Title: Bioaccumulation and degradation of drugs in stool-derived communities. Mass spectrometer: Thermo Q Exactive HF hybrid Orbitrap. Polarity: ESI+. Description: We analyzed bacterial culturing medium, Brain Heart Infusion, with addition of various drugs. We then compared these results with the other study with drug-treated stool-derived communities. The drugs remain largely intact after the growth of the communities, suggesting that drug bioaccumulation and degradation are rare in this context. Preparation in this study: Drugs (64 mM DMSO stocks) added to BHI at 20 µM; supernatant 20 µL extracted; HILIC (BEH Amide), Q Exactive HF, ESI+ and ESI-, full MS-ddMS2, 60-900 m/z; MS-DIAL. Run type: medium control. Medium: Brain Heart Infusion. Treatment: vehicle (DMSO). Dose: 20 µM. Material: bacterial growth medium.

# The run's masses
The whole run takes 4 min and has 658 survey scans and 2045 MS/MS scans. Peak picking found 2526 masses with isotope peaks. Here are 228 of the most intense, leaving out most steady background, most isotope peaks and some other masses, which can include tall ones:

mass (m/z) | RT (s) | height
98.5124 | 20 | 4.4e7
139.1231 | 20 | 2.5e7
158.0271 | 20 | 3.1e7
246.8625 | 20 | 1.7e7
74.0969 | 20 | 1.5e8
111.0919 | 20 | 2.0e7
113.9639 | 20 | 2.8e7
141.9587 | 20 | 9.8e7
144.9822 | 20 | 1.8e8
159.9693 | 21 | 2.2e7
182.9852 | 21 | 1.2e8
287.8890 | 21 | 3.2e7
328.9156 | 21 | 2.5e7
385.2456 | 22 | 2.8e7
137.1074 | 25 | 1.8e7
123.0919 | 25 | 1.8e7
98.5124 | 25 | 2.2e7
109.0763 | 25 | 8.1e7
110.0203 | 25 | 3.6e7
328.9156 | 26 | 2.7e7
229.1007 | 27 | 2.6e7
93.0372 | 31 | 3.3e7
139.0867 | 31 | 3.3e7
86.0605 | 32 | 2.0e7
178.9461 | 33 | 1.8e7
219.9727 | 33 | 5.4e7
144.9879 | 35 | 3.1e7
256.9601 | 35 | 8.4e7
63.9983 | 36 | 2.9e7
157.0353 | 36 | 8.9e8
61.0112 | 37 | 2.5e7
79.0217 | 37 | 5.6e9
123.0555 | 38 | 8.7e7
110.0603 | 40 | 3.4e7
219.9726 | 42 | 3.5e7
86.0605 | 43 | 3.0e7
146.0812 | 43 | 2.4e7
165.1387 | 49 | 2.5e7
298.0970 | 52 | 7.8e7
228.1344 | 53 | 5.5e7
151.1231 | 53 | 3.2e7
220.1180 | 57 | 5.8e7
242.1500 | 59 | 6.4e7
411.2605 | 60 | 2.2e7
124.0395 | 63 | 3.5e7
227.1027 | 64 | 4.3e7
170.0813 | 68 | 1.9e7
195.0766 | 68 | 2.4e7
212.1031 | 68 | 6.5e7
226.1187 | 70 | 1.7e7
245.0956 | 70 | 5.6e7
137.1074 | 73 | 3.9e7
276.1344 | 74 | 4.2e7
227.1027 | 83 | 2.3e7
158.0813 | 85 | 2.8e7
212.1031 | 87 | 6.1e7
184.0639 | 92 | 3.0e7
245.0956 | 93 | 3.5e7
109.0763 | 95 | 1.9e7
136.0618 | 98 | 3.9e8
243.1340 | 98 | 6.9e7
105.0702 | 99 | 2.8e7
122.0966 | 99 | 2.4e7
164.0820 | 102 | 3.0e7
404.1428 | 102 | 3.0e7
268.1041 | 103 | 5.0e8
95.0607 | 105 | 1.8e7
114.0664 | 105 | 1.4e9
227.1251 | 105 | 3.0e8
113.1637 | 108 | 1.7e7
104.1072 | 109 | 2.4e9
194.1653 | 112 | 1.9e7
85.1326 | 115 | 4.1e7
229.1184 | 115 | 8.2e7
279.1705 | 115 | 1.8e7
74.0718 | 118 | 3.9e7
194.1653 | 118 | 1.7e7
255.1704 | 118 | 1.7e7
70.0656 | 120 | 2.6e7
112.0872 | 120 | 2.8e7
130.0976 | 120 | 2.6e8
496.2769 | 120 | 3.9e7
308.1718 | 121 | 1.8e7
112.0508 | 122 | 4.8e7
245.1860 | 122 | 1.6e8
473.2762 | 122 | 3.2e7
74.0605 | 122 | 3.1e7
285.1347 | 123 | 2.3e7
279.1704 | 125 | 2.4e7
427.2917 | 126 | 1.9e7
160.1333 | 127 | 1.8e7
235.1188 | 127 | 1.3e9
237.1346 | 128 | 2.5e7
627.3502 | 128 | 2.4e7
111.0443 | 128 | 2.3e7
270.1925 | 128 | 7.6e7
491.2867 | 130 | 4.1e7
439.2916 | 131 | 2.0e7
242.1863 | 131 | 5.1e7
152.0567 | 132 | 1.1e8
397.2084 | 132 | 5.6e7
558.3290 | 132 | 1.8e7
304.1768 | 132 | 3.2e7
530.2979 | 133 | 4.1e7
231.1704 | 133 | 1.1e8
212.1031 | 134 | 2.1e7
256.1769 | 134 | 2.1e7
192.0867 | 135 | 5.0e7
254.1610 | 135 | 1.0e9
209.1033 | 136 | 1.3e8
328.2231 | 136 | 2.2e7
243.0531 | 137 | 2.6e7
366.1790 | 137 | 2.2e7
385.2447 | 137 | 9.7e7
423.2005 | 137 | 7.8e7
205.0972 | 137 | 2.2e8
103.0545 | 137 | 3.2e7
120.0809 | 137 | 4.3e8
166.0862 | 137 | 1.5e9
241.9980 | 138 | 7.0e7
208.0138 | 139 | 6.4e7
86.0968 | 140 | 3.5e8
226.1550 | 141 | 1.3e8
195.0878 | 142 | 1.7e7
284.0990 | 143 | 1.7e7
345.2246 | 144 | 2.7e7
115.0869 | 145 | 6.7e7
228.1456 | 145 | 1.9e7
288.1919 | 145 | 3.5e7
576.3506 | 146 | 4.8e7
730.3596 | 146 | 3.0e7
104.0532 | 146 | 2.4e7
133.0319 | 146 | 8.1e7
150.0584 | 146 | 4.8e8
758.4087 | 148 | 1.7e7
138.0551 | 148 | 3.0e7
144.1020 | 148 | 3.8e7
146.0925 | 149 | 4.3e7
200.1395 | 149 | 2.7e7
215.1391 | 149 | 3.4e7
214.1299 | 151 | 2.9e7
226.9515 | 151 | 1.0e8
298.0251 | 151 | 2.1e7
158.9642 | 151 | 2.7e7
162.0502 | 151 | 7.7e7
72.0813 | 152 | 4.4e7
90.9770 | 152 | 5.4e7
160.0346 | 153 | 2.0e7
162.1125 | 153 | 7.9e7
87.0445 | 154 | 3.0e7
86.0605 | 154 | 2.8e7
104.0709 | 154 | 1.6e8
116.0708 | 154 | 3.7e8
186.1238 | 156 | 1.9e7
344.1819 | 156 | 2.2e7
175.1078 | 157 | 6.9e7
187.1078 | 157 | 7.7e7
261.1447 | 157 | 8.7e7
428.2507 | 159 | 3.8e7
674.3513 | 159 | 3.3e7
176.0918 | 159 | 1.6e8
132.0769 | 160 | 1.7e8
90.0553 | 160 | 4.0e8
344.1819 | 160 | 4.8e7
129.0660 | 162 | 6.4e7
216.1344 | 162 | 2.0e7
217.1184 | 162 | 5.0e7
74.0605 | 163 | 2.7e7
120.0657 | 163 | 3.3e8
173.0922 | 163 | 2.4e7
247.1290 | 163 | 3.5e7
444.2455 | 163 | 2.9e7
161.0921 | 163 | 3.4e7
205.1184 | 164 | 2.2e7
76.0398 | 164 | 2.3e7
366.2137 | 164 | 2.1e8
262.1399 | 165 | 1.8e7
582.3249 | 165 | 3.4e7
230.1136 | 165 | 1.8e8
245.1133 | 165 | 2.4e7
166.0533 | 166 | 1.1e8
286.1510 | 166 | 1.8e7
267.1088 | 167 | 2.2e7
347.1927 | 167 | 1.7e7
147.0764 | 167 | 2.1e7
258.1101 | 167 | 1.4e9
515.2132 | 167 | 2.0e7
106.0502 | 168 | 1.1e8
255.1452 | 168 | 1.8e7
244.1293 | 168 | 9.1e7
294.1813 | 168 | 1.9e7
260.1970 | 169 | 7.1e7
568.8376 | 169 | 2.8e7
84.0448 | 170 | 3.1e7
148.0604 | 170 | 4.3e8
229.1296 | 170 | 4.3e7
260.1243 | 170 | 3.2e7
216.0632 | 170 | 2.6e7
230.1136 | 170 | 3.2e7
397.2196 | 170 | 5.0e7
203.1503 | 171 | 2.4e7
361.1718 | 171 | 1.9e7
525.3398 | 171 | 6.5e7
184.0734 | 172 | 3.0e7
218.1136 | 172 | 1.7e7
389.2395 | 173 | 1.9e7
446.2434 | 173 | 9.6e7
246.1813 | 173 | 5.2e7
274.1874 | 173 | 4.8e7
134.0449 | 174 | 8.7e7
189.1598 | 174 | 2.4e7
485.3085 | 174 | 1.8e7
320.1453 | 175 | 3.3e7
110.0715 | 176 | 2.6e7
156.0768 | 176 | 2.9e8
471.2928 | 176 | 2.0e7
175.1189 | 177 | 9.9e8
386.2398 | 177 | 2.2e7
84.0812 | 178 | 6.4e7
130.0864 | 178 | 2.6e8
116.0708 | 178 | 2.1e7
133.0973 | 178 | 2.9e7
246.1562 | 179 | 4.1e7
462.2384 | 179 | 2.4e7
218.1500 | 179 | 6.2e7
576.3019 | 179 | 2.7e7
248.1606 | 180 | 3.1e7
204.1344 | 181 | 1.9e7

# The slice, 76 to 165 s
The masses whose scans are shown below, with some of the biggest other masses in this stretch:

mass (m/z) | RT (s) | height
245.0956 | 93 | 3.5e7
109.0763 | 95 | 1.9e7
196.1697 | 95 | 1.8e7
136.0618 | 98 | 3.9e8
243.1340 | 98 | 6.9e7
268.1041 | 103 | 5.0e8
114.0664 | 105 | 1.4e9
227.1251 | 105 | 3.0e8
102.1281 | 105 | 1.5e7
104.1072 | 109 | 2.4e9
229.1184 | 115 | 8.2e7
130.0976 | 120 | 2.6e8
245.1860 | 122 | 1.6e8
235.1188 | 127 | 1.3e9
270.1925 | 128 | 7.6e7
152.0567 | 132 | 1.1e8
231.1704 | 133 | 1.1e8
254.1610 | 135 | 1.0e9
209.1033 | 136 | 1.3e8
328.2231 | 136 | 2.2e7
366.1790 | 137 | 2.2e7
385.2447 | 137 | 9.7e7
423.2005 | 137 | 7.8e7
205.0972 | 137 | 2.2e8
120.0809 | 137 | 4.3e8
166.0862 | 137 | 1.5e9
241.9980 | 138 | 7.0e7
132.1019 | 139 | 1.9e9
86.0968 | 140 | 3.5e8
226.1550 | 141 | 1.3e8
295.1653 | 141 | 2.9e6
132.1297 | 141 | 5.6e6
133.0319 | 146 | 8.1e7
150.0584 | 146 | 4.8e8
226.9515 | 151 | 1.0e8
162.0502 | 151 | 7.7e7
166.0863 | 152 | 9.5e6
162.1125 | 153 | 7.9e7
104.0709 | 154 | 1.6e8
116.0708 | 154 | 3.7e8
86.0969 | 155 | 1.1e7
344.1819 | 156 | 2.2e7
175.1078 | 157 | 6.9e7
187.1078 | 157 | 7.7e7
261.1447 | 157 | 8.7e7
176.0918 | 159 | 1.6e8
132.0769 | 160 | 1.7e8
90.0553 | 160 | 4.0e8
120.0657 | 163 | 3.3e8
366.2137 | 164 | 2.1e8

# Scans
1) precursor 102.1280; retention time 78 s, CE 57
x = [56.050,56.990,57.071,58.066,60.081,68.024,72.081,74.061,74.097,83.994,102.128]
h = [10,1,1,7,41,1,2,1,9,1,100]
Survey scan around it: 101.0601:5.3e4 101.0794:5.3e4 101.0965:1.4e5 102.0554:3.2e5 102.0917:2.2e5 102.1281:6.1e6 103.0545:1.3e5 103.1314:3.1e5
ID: The ion is C6H16N+. Confidence 1.00. Class: Organonitrogen compounds.
Fragment ions: 58.066: C3H8N+; 60.081: C3H10N+; 72.081: C4H10N+; 74.097: C4H12N+; 102.128: precursor

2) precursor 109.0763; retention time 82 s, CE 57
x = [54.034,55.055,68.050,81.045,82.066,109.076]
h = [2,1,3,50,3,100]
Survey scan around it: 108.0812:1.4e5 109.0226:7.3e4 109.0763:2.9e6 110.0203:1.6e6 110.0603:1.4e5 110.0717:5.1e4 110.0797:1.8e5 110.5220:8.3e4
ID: The ion is C6H9N2+. Confidence 1.00.
Fragment ions: 68.050: C4H6N+; 81.045: C4H5N2+; 82.066: C5H8N+; 109.076: precursor

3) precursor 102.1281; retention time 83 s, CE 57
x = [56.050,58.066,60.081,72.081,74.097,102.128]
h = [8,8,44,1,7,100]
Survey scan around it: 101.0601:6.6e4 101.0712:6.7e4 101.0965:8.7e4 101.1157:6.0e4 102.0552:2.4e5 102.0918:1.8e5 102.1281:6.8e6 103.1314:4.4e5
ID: The ion is C6H16N+. Confidence 1.00. Class: Organonitrogen compounds.
Fragment ions: 58.066: C3H8N+; 60.081: C3H10N+; 74.097: C4H12N+; 102.128: precursor

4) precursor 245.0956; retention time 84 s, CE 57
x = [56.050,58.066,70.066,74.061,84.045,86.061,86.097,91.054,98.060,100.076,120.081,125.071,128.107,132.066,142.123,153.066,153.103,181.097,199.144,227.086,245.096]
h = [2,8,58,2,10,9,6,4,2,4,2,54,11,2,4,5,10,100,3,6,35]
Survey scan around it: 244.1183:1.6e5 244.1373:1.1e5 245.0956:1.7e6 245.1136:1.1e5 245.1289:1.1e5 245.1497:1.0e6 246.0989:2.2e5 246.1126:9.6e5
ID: Likely formula C10H16N2O3S ([M+H]+, ion C10H17N2O3S+). Confidence 0.96.
Fragment ions: 58.066: C3H8N+; 70.066: C4H8N+; 84.045: C4H6NO+; 86.061: C4H8NO+; 86.097: C5H12N+; 125.071: C6H9N2O+; 128.107: C7H14NO+; 142.123: C8H16NO+; 153.066: C7H9N2O2+; 153.103: C8H13N2O+; 181.097: C9H13N2O2+; 227.086: C10H15N2O2S+; 245.096: precursor
Candidates for C10H16N2O3S [M+H]+, with the chance of each: Cyclo(L-Pro-OMet), C[S+]([O-])CCC1NC(=O)C2CCCN2C1=O: 0.49; other: 0.51

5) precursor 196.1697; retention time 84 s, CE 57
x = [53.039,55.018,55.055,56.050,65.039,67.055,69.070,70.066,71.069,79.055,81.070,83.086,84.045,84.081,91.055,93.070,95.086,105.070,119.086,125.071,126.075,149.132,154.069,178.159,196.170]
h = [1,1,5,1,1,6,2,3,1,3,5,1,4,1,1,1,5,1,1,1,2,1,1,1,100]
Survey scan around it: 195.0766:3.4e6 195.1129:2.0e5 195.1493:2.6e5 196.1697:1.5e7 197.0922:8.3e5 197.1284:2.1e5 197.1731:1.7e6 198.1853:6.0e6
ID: Likely formula C12H21NO ([M+H]+, ion C12H22NO+). Confidence 0.74.
Fragment ions: 53.039: C4H5+; 55.018: C3H3O+; 55.055: C4H7+; 56.050: C3H6N+; 65.039: C5H5+; 67.055: C5H7+; 69.070: C5H9+; 70.066: C4H8N+; 79.055: C6H7+; 81.070: C6H9+; 83.086: C6H11+; 84.045: C4H6NO+; 84.081: C5H10N+; 91.055: C7H7+; 93.070: C7H9+; 95.086: C7H11+; 105.070: C8H9+; 119.086: C9H11+; 149.132: C11H17+; 178.159: C12H20N+; 196.170: precursor
Candidates for C12H21NO [M+H]+, with the chance of each: 5-[(E)-oct-1-enyl]pyrrolidin-2-one, CCCCCCC=CC1CCC(=O)N1: 0.16; other: 0.84

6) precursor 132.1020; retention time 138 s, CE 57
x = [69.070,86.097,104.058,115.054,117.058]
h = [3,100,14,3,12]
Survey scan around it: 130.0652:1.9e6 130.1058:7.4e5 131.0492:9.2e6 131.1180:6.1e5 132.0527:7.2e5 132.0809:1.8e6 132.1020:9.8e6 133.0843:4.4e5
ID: Tentatively Isoleucine, CCC(C)C(N)C(=O)O or a related isomer (C6H13NO2, [M+H]+). Confidence 0.63. Class: Carboxylic acids and derivatives.
Fragment ions: 86.097: C5H12N+

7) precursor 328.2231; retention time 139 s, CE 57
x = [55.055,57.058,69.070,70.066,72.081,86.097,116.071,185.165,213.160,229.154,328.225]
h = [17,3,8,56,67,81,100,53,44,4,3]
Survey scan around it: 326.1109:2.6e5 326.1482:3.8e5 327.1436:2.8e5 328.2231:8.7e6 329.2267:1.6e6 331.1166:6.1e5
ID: Likely formula C16H29N3O4 ([M+H]+, ion C16H30N3O4+). Confidence 0.99. Class: Carboxylic acids and derivatives.
Fragment ions: 55.055: C4H7+; 69.070: C5H9+; 70.066: C4H8N+; 72.081: C4H10N+; 86.097: C5H12N+; 116.071: C5H10NO2+; 185.165: C10H21N2O+; 213.160: C11H21N2O2+; 328.225: precursor
Candidates for C16H29N3O4 [M+H]+, with the chance of each: Ile-Val-Pro, CCC(C)C(N)C(=O)NC(C(=O)N1CCCC1C(=O)O)C(C)C: 0.10; Val-Ile-Pro, CCC(C)C(NC(=O)C(N)C(C)C)C(=O)N1CCCC1C(=O)O: 0.08; Leu-Val-Pro, CC(C)CC(N)C(=O)NC(C(=O)N1CCCC1C(=O)O)C(C)C: 0.06; Val-Leu-Pro, CC(C)CC(NC(=O)C(N)C(C)C)C(=O)N1CCCC1C(=O)O: 0.04; other: 0.72

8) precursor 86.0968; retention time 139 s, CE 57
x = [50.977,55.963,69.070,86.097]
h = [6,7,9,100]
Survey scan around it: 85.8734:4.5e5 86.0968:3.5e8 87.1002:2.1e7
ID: Comes out with scan 6, whose fragments include this mass, so it may be a piece formed before the scan. Without that clue: Best ion formula, uncertain: C5H12N+.

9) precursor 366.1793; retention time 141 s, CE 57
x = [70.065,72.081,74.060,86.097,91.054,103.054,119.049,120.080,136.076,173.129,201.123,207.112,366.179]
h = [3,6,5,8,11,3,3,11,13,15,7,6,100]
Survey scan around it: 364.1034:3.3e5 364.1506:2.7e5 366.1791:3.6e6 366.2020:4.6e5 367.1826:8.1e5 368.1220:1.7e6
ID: Elutes with scan 7, and together they fit one molecule, C16H29N3O4, as [M+H]+ there and [M+K]+ here. Tentatively Leu-Val-Pro, CC(C)CC(N)C(=O)NC(C(=O)N1CCCC1C(=O)O)C(C)C or a related isomer (C16H29N3O4, [M+K]+). Confidence 0.51. Class: Carboxylic acids and derivatives. Another ion of the same compound would help confirm this.
Fragment ions: 70.065: C4H8N+; 72.081: C4H10N+; 74.060: C3H8NO+; 86.097: C5H12N+; 91.054: C7H7+; 103.054: C8H7+; 119.049: C8H7O+; 120.080: C8H10N+; 136.076: C8H10NO+; 173.129: C8H17N2O2+; 366.179: precursor

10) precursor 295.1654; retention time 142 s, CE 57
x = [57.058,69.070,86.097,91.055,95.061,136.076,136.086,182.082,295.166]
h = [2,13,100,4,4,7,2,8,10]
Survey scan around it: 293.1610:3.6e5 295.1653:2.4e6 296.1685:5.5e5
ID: Tentatively H-Leu-Tyr-OH, CC(C)CC(N)C(=O)NC(Cc1ccc(O)cc1)C(=O)O or a related isomer (C15H22N2O4, [M+H]+). Confidence 0.63. Class: Carboxylic acids and derivatives.
Fragment ions: 69.070: C5H9+; 86.097: C5H12N+; 91.055: C7H7+; 95.061: C5H7N2+; 136.076: C8H10NO+; 182.082: C9H12NO3+; 295.166: precursor

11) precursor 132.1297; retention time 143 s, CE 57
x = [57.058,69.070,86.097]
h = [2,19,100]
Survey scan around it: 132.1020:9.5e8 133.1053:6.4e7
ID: Not annotated. The spectrum may be mixed.

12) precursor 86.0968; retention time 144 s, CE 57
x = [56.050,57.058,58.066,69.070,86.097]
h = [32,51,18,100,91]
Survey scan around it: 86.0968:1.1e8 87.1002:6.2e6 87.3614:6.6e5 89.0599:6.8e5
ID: Appears at about the same time as scan 6, which has this ion among its fragments, so it may be a piece broken off in the ion source. Going by this scan only: Likely formula C5H11N ([M+H]+, ion C5H12N+). Confidence 0.81.
Fragment ions: 56.050: C3H6N+; 58.066: C3H8N+; 69.070: C5H9+; 86.097: precursor

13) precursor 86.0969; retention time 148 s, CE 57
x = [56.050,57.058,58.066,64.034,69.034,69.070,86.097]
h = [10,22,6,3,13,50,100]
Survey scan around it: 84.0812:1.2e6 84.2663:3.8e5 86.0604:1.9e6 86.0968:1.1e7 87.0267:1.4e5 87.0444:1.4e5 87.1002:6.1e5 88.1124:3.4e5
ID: Likely formula C5H11N ([M+H]+, ion C5H12N+). Confidence 0.80.
Fragment ions: 56.050: C3H6N+; 58.066: C3H8N+; 69.070: C5H9+; 86.097: precursor

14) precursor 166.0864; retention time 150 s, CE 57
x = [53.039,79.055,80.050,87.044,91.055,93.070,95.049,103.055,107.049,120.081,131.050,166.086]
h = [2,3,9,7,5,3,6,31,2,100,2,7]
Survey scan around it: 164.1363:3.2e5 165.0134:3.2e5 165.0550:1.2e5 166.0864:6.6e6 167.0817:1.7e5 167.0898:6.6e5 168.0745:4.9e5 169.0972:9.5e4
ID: Likely Phenylalanine, NC(Cc1ccccc1)C(=O)O or a close isomer (C9H11NO2, [M+H]+). Confidence 0.75. Class: Carboxylic acids and derivatives.
Fragment ions: 80.050: C5H6N+; 87.044: C4H7O2+; 91.055: C7H7+; 95.049: C6H7O+; 103.055: C8H7+; 120.081: C8H10N+; 166.086: precursor
Candidates for C9H11NO2 [M+H]+, with the chance of each: Phenylalanine, NC(Cc1ccccc1)C(=O)O: 0.48; other: 0.52

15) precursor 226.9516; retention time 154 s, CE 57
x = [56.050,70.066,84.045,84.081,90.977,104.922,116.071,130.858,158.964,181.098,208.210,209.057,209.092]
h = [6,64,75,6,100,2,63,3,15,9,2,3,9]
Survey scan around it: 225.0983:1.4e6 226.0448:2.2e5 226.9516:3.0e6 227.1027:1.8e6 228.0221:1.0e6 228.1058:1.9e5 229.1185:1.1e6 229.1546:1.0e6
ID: Reads as salt cluster ion. This scan alone may not settle the call. Confidence 0.95.

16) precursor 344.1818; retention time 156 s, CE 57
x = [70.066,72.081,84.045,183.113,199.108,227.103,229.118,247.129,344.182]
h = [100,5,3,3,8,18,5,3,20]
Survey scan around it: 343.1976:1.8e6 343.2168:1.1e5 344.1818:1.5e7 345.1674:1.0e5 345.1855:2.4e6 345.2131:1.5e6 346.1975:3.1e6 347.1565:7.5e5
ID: Likely Pro-Glu-Val, CC(C)C(NC(=O)C(CCC(=O)O)NC(=O)C1CCCN1)C(=O)O or a close isomer (C15H25N3O6, [M+H]+). Confidence 0.77. Class: Carboxylic acids and derivatives.
Fragment ions: 70.066: C4H8N+; 72.081: C4H10N+; 199.108: C9H15N2O3+; 227.103: C10H15N2O4+; 229.118: C10H17N2O4+; 344.182: precursor

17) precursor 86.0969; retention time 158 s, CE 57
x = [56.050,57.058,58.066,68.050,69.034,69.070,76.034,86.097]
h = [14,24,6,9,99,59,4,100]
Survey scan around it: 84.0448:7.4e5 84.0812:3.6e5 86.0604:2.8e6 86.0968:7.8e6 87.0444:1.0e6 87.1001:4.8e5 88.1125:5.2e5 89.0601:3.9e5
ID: Likely formula C5H11N ([M+H]+, ion C5H12N+).

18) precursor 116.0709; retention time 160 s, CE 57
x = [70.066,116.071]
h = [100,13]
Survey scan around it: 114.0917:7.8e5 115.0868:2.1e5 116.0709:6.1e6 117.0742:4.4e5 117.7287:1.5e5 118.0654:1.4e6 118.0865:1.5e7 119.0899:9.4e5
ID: Likely Proline, O=C(O)C1CCCN1 (C5H9NO2, [M+H]+). Confidence 0.84. Class: Carboxylic acids and derivatives. This scan alone may not settle the call.
Fragment ions: 70.066: C4H8N+ pyrrolinium (proline/pyrrolidine immonium); 116.071: precursor
Candidates for C5H9NO2 [M+H]+, with the chance of each: Proline, O=C(O)C1CCCN1: 0.84; other: 0.16

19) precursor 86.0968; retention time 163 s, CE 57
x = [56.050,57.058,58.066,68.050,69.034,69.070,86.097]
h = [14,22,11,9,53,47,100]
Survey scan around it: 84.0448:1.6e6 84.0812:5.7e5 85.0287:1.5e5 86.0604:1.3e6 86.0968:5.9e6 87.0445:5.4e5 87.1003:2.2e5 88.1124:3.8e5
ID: Likely formula C5H11N ([M+H]+, ion C5H12N+). Confidence 0.79.
Fragment ions: 56.050: C3H6N+; 58.066: C3H8N+; 69.070: C5H9+; 86.097: precursor
Candidates for C5H11N [M+H]+, with the chance of each: pentan-2-imine, CCCC(C)=N: 0.15; Piperidine, C1CCNCC1: 0.10; other: 0.75

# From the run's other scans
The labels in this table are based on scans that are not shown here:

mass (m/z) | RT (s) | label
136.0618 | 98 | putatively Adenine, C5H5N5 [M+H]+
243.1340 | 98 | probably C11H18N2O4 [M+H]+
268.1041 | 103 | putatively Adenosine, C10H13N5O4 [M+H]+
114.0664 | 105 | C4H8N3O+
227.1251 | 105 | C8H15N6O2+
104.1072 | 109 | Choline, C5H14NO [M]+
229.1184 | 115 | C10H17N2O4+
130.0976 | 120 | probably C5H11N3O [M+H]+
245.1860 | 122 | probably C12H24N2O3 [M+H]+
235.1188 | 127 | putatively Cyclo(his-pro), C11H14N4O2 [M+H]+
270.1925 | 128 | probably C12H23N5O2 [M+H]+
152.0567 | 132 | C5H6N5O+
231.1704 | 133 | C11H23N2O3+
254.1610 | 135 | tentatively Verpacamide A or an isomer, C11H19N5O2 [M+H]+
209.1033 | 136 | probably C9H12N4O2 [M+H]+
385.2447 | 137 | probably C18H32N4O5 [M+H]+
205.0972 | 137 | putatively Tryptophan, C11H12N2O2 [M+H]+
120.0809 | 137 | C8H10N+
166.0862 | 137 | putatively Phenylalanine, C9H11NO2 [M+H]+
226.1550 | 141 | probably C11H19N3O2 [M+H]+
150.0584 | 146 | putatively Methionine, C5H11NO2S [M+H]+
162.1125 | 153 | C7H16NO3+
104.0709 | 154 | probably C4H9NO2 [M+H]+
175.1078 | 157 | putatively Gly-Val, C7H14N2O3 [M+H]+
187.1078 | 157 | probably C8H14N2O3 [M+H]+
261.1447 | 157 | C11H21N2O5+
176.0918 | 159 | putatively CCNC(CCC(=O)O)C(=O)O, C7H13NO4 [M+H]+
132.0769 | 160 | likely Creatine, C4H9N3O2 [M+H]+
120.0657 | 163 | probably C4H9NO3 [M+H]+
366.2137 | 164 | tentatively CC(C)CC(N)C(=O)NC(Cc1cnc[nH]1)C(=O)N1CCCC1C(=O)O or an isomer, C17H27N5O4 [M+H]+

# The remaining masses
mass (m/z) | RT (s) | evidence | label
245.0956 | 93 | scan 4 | probably C10H16N2O3S [M+H]+
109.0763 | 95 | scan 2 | C6H9N2+
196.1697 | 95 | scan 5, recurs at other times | probably C12H21NO [M+H]+ (perhaps background, or a peak's tail)
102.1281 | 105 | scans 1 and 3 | C6H16N+
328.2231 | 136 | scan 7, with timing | probably [M+H]+ of the molecule that gives 366.1790 (tentatively Leu-Val-Pro or an isomer)
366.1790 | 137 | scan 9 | tentatively Leu-Val-Pro or an isomer, C16H29N3O4 [M+K]+
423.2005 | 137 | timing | probably [M+K]+ of the molecule that gives 385.2447 (C18H32N4O5)
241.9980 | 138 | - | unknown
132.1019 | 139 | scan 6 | tentatively Isoleucine or an isomer, C6H13NO2 [M+H]+
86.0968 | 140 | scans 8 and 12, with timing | C5H12N+, probably an in-source fragment of the molecule that gives 132.1019 (tentatively Isoleucine or an isomer)
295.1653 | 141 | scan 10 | tentatively H-Leu-Tyr-OH or an isomer, C15H22N2O4 [M+H]+
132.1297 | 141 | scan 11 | unknown
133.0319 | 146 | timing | probably [M+H-NH3]+ of the molecule that gives 150.0584 (putatively Methionine)
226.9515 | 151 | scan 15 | probably a salt cluster ion
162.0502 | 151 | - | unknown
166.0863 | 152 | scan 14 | likely Phenylalanine or an isomer, C9H11NO2 [M+H]+
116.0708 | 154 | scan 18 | likely Proline, C5H9NO2 [M+H]+
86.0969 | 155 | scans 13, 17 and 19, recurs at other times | probably C5H11N [M+H]+ (perhaps background, or a peak's tail)
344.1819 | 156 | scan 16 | likely Pro-Glu-Val or an isomer, C15H25N3O6 [M+H]+
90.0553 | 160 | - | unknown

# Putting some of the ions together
- At 137 s, 2 masses probably come from one molecule, tentatively Leu-Val-Pro or an isomer (C16H29N3O4): 366.1790 [M+K]+ and 328.2231 [M+H]+.
- At 137 s, 2 masses probably come from one molecule, C18H32N4O5: 385.2447 [M+H]+ and 423.2005 [M+K]+.
- At 139 s, 2 masses probably come from one molecule, tentatively Isoleucine or an isomer (C6H13NO2): 132.1019 [M+H]+ and 86.0968 fragment.
- At 146 s, 2 masses probably come from one molecule, putatively Methionine (C5H11NO2S): 150.0584 [M+H]+ and 133.0319 [M+H-NH3]+.